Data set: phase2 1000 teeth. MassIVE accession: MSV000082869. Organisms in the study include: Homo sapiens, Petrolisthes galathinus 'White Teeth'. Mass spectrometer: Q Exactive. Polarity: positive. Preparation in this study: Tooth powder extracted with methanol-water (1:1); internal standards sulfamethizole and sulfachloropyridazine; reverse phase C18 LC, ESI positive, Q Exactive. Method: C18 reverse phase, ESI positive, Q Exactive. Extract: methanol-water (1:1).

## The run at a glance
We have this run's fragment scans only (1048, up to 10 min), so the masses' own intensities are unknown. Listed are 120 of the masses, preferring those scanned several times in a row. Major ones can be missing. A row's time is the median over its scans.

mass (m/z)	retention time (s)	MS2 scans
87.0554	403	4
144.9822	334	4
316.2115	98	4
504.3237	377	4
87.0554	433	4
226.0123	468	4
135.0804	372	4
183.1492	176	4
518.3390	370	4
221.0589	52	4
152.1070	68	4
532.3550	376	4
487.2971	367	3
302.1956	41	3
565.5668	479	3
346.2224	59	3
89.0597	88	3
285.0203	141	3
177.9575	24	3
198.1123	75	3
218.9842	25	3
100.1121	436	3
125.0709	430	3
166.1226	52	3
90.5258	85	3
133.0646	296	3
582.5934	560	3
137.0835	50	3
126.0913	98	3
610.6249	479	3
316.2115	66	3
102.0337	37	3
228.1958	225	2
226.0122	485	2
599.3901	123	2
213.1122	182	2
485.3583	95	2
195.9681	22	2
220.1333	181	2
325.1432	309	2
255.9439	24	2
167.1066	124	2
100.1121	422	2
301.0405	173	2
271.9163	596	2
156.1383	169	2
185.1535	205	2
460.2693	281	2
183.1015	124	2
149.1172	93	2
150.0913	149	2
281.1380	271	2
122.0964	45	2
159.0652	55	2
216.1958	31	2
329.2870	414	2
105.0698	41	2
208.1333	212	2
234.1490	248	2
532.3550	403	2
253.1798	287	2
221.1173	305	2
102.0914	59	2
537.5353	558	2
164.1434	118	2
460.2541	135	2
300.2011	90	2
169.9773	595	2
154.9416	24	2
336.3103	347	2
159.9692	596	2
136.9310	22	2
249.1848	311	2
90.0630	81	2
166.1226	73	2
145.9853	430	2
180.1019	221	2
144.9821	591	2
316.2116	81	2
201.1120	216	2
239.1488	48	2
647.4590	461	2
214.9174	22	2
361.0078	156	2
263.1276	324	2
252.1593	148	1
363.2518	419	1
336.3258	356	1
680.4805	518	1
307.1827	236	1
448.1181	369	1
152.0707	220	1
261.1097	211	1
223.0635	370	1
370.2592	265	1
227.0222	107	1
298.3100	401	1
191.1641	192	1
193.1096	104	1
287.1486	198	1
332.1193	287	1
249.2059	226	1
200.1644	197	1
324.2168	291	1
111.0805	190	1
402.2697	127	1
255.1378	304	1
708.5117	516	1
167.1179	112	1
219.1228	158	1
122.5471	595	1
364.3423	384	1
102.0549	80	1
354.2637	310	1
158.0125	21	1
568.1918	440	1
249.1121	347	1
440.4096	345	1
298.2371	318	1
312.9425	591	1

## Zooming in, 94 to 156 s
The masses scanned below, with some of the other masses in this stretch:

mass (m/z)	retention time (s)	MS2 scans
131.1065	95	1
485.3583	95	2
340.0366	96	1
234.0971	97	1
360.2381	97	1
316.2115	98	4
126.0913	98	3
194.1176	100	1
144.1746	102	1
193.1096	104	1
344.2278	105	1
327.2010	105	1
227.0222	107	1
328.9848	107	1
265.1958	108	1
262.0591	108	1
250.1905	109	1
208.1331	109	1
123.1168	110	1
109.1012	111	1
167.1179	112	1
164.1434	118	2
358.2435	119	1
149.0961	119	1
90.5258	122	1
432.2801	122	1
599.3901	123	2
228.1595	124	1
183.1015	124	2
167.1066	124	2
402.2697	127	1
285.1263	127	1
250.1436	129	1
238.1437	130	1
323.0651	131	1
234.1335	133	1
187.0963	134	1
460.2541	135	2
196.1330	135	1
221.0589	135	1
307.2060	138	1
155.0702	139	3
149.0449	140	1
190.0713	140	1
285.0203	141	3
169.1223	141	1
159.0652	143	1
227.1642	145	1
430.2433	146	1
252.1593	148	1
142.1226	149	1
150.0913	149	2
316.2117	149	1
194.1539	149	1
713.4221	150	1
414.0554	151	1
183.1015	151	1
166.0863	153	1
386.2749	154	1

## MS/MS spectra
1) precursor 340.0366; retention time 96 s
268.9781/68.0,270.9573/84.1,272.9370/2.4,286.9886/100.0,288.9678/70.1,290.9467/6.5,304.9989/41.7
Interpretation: Likely inorganic or metal-containing ion.

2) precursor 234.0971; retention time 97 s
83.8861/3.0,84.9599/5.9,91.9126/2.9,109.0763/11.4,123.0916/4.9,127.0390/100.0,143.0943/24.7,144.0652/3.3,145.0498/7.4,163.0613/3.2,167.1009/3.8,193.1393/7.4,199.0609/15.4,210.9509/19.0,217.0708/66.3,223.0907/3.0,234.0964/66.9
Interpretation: Assigned ions: 217.0708 C9H13O6+, 127.0390 C6H7O3+. Ion formula C9H16NO6+; adduct and structure open.

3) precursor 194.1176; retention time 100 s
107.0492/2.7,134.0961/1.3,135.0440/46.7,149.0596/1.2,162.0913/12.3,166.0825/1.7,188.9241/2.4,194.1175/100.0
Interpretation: Losses from the precursor: CH4O to 162.0913, C3H9N to 135.0440. Fragment formulas: 162.0913 C10H12NO+, 135.0440 C8H7O2+, 107.0492 C7H7O+. Ion C11H16NO2+, likely [M+H]+ of C11H15NO2; structure open.

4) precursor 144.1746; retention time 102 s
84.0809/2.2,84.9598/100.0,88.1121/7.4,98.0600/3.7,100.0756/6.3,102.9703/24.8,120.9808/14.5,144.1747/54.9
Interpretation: Tentative composition C9H22N+. Some main peaks are unassigned, so the spectrum may be mixed.

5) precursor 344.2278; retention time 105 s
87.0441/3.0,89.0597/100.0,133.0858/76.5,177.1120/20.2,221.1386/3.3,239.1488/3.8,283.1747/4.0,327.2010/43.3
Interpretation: Fragment formulas: 133.0858 C6H13O3+, 89.0597 C4H9O2+. heptaethylene glycol, OCCOCCOCCOCCOCCOCCOCCO; C14H30O8, [M+NH4]+. No standard was run. Likely class: Organooxygen compounds.
Ranked candidates for C14H30O8 [M+NH4]+:
- heptaethylene glycol, OCCOCCOCCOCCOCCOCCOCCO 0.96
- not listed 0.04

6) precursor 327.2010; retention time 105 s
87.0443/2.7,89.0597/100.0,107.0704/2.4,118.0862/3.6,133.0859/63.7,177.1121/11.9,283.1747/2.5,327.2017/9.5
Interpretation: Comes out with scan 5, and the two masses fit one molecule, C14H30O8, as [M+NH4]+ there and [M+H]+ here. That would make the ion C14H31O8+.

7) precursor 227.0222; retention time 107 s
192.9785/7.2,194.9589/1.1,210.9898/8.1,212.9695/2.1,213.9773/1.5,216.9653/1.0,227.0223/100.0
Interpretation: Likely inorganic or metal-containing ion.

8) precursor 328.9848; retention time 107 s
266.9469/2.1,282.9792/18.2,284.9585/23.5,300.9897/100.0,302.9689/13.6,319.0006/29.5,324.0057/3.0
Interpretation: Losses from the precursor: CO to 300.9897, CH2O2 to 282.9792.

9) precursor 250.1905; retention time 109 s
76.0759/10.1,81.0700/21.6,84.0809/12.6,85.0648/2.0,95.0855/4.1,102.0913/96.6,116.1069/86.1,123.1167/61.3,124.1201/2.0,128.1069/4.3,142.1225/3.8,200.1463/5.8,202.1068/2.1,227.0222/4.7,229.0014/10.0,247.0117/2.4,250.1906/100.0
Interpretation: Small ions: 123.1167 C9H15+, 116.1069 C6H14NO+, 102.0913 C5H12NO+, 84.0809 C5H10N+, 81.0700 C6H9+. Ranked ion formulas (unconfirmed): C14H24N3O+ 0.21.

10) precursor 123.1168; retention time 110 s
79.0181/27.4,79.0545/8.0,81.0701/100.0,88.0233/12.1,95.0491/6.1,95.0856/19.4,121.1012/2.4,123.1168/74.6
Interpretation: Ion formula C9H15+; adduct and structure open.

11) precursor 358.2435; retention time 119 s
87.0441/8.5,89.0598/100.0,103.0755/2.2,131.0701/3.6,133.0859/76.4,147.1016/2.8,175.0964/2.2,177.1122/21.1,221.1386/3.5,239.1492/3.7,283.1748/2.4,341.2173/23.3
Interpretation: Ion C15H36NO8+, likely [M+NH4]+ of C15H32O8; structure open. Likely class: Organooxygen compounds.

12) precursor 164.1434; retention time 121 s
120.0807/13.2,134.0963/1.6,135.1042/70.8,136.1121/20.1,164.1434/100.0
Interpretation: Fragment formulas: 136.1121 C9H14N+, 120.0807 C8H10N+. Ion C11H18N+, likely [M+H]+ of C11H17N; structure open. Likely class: Benzene and substituted derivatives.
Ranked candidates for C11H17N [M+H]+:
- N,N-diethyl-3-methylaniline, CCN(CC)c1cccc(C)c1 0.48
- N,N-diethyl-4-methylaniline, CCN(CC)c1ccc(C)cc1 0.04
- not listed 0.48

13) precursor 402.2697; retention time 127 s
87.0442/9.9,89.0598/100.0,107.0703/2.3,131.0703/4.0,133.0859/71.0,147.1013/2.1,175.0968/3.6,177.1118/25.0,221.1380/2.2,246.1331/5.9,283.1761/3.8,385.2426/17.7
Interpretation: Ion C17H40NO9+, likely [M+NH4]+ of C17H36O9; structure open. Likely class: Organooxygen compounds.
Ranked candidates for C17H36O9 [M+NH4]+:
- COCCOCCOCCOCCOCCOCCOCCOCCO 0.23
- OCCOCCOCCOCCCOCCOCCOCCOCCO (in silico) 0.06
- OCCOCCOCCCOCCOCCOCCOCCOCCO (in silico) 0.03
- not listed 0.68

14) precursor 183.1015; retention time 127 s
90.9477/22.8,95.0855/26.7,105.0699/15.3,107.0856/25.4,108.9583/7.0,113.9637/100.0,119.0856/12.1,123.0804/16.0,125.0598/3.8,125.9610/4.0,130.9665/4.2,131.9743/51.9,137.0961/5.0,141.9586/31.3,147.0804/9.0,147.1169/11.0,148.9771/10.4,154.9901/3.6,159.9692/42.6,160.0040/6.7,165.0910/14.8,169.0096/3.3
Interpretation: Losses from the precursor: H2O to 165.0910, C2H4O2 to 123.0804, CH2O2 + H2O to 119.0856. Peaks explained: 123.0804 C8H11O+, 107.0856 C8H11+, 95.0855 C7H11+. Ion C10H15O3+, likely [M+H]+ of C10H14O3; structure open. Some main peaks are unassigned, so the spectrum may be mixed.

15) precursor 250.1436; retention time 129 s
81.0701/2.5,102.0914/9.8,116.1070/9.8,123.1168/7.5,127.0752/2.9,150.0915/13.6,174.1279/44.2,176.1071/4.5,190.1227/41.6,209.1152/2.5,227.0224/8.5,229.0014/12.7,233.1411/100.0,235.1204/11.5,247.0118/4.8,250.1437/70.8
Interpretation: Fragments: 190.1227 C12H16NO+, 174.1279 C12H16N+, 150.0915 C9H12NO+, 102.0914 C5H12NO+. Ion formula C14H20NO3+; adduct and structure open.

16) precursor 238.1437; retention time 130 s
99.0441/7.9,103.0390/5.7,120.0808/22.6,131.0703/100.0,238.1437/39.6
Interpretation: Fragment formulas: 131.0703 C6H11O3+, 120.0808 C8H10N+, 103.0390 C4H7O3+, 99.0441 C5H7O2+. Ion C13H20NO3+, likely [M+H]+ of C13H19NO3; structure open.
Ranked candidates for C13H19NO3 [M+H]+:
- COC(=O)C(C)(O)CCN(C)c1ccccc1 (in silico) 0.20
- not listed 0.80

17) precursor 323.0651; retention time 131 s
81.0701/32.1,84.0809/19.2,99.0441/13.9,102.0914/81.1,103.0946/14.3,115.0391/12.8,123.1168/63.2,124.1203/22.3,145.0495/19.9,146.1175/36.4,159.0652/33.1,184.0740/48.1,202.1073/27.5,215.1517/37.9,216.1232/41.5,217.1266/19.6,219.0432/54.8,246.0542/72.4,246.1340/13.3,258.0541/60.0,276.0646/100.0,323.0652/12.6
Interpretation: Small ions: 115.0391 C5H7O3+, 102.0914 C5H12NO+, 99.0441 C5H7O2+, 84.0809 C5H10N+, 81.0701 C6H9+. Possible markers: 84.0809 (lysine or pipecolate immonium).

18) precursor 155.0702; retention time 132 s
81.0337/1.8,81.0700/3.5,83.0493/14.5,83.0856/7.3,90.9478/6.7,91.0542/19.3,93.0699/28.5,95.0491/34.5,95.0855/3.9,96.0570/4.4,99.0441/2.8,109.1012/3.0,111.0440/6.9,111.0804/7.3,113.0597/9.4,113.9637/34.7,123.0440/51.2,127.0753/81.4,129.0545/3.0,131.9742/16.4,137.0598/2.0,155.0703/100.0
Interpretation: Fragments: 127.0753 C7H11O2+, 123.0440 C7H7O2+, 95.0491 C6H7O+, 93.0699 C7H9+, 91.0542 C7H7+, 83.0493 C5H7O+. Ion formula C8H11O3+; adduct and structure open.

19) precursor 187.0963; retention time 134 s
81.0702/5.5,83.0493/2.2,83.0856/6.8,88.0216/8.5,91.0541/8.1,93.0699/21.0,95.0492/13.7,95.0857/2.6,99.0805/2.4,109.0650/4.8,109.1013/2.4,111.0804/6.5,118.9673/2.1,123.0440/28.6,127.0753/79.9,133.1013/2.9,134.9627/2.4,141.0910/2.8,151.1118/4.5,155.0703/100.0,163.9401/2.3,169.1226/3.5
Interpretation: Fragments: 155.0703 C8H11O3+, 127.0753 C7H11O2+, 123.0440 C7H7O2+. Ion formula C9H15O4+; adduct and structure open.

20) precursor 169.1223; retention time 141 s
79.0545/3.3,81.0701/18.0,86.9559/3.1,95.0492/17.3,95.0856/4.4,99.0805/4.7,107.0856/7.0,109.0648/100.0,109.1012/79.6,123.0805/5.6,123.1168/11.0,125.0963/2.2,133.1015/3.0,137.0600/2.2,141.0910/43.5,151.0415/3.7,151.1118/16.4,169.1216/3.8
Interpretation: Assigned product ions: 141.0910 C8H13O2+, 109.1012 C8H13+, 109.0648 C7H9O+, 81.0701 C6H9+. Ion formula C10H17O2+; adduct and structure open.

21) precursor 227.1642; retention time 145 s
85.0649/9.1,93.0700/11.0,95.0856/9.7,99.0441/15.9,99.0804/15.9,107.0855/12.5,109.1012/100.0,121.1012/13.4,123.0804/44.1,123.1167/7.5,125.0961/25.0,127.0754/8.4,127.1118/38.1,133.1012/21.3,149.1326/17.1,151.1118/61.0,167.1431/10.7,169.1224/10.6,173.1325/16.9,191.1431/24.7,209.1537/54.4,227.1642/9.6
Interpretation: Assigned product ions: 209.1537 C13H21O2+, 151.1118 C10H15O+, 123.0804 C8H11O+, 109.1012 C8H13+. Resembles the [M+H]+ spectrum of 7-methylidene-10-oxo-4-propan-2-ylundec-5-enoic acid (C=C(C=CC(CCC(=O)O)C(C)C)CCC(C)=O, m/z 253.1798); the precursor differs by -C2H2. Ion C13H23O3+, neutral C13H22O3. The formula is firmer than the structure.

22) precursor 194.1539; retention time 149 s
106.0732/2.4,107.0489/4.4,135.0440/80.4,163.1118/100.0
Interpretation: Fragment formulas: 163.1118 C11H15O+, 107.0489 C7H7O+. Ion formula C12H20NO+; adduct and structure open.

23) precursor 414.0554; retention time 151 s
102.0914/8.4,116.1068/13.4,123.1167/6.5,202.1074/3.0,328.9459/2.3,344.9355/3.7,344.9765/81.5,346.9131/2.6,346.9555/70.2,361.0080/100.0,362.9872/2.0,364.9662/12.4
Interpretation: Likely inorganic or metal-containing ion.

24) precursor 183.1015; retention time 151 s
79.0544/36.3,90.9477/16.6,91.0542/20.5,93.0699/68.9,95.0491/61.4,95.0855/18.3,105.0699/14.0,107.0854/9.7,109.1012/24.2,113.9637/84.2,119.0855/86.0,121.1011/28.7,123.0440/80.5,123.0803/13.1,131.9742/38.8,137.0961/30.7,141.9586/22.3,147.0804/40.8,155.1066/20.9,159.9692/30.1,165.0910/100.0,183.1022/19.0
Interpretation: Fragment formulas: 165.0910 C10H13O2+, 147.0804 C10H11O+, 123.0440 C7H7O2+, 119.0855 C9H11+, 95.0491 C6H7O+, 93.0699 C7H9+. Ion formula C10H15O3+; adduct and structure open.

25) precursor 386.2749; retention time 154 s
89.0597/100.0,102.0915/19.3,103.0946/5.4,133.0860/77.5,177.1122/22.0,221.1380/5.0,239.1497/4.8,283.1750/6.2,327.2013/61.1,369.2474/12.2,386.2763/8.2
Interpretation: Losses from the precursor: NH3 to 369.2474, C3H9N to 327.2013. Fragment formulas: 133.0860 C6H13O3+, 89.0597 C4H9O2+. [M+NH4]+ of C17H36O8; best candidate, uncertain: CC(C)OCCOCCOCCOCCOCCOCCOCCO. Likely class: Organooxygen compounds.
Ranked candidates for C17H36O8 [M+NH4]+:
- CC(C)OCCOCCOCCOCCOCCOCCOCCO 0.52
- not listed 0.48

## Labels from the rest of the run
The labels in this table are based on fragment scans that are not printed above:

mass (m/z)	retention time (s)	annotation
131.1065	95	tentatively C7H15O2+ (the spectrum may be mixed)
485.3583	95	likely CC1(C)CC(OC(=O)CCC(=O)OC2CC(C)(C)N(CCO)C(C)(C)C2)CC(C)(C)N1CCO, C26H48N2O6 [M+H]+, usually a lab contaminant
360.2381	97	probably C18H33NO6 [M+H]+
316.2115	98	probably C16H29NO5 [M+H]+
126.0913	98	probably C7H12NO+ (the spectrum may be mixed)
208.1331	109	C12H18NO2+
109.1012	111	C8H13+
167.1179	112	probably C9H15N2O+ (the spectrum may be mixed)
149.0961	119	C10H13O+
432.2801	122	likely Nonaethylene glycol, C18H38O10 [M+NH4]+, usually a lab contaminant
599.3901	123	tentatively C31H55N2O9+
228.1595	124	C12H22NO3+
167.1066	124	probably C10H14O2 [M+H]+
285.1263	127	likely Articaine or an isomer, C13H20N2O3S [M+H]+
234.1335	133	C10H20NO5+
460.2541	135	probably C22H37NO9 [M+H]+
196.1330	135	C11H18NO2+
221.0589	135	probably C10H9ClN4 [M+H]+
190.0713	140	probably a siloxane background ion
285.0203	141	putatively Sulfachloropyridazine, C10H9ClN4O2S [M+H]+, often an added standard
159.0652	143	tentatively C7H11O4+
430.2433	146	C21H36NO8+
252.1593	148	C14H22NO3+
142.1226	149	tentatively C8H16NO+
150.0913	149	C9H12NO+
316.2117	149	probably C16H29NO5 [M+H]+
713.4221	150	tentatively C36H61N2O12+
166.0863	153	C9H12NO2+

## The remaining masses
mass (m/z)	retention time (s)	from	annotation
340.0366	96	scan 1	probably an inorganic or metal-containing ion
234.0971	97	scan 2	C9H16NO6+
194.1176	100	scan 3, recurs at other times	probably C11H15NO2 [M+H]+ (perhaps background, or a peak's tail)
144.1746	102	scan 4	tentatively C9H22N+ (the spectrum may be mixed)
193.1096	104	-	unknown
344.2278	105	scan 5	heptaethylene glycol, C14H30O8 [M+NH4]+, usually a lab contaminant
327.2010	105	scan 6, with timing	probably [M+H]+ of the molecule that gives 344.2278 (heptaethylene glycol), usually a lab contaminant
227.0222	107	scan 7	probably an inorganic or metal-containing ion
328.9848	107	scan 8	unknown
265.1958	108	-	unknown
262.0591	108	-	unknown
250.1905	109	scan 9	unknown
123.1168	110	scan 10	C9H15+
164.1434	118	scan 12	probably C11H17N [M+H]+
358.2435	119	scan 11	probably C15H32O8 [M+NH4]+
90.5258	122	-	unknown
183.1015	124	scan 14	probably C10H14O3 [M+H]+ (the spectrum may be mixed)
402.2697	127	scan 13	probably C17H36O9 [M+NH4]+
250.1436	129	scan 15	C14H20NO3+
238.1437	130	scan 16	probably C13H19NO3 [M+H]+
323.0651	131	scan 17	unknown
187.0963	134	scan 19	C9H15O4+
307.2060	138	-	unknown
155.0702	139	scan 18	C8H11O3+
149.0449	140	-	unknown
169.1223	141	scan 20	C10H17O2+
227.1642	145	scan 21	probably C13H22O3 [M+H]+
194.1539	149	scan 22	C12H20NO+
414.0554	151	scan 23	probably an inorganic or metal-containing ion
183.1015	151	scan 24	C10H15O3+
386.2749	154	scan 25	tentatively CC(C)OCCOCCOCCOCCOCCOCCOCCO, C17H36O8 [M+NH4]+, usually a lab contaminant

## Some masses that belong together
- At 105 s, 2 masses probably come from one molecule, heptaethylene glycol (C14H30O8), usually a lab contaminant: 344.2278 [M+NH4]+ and 327.2010 [M+H]+.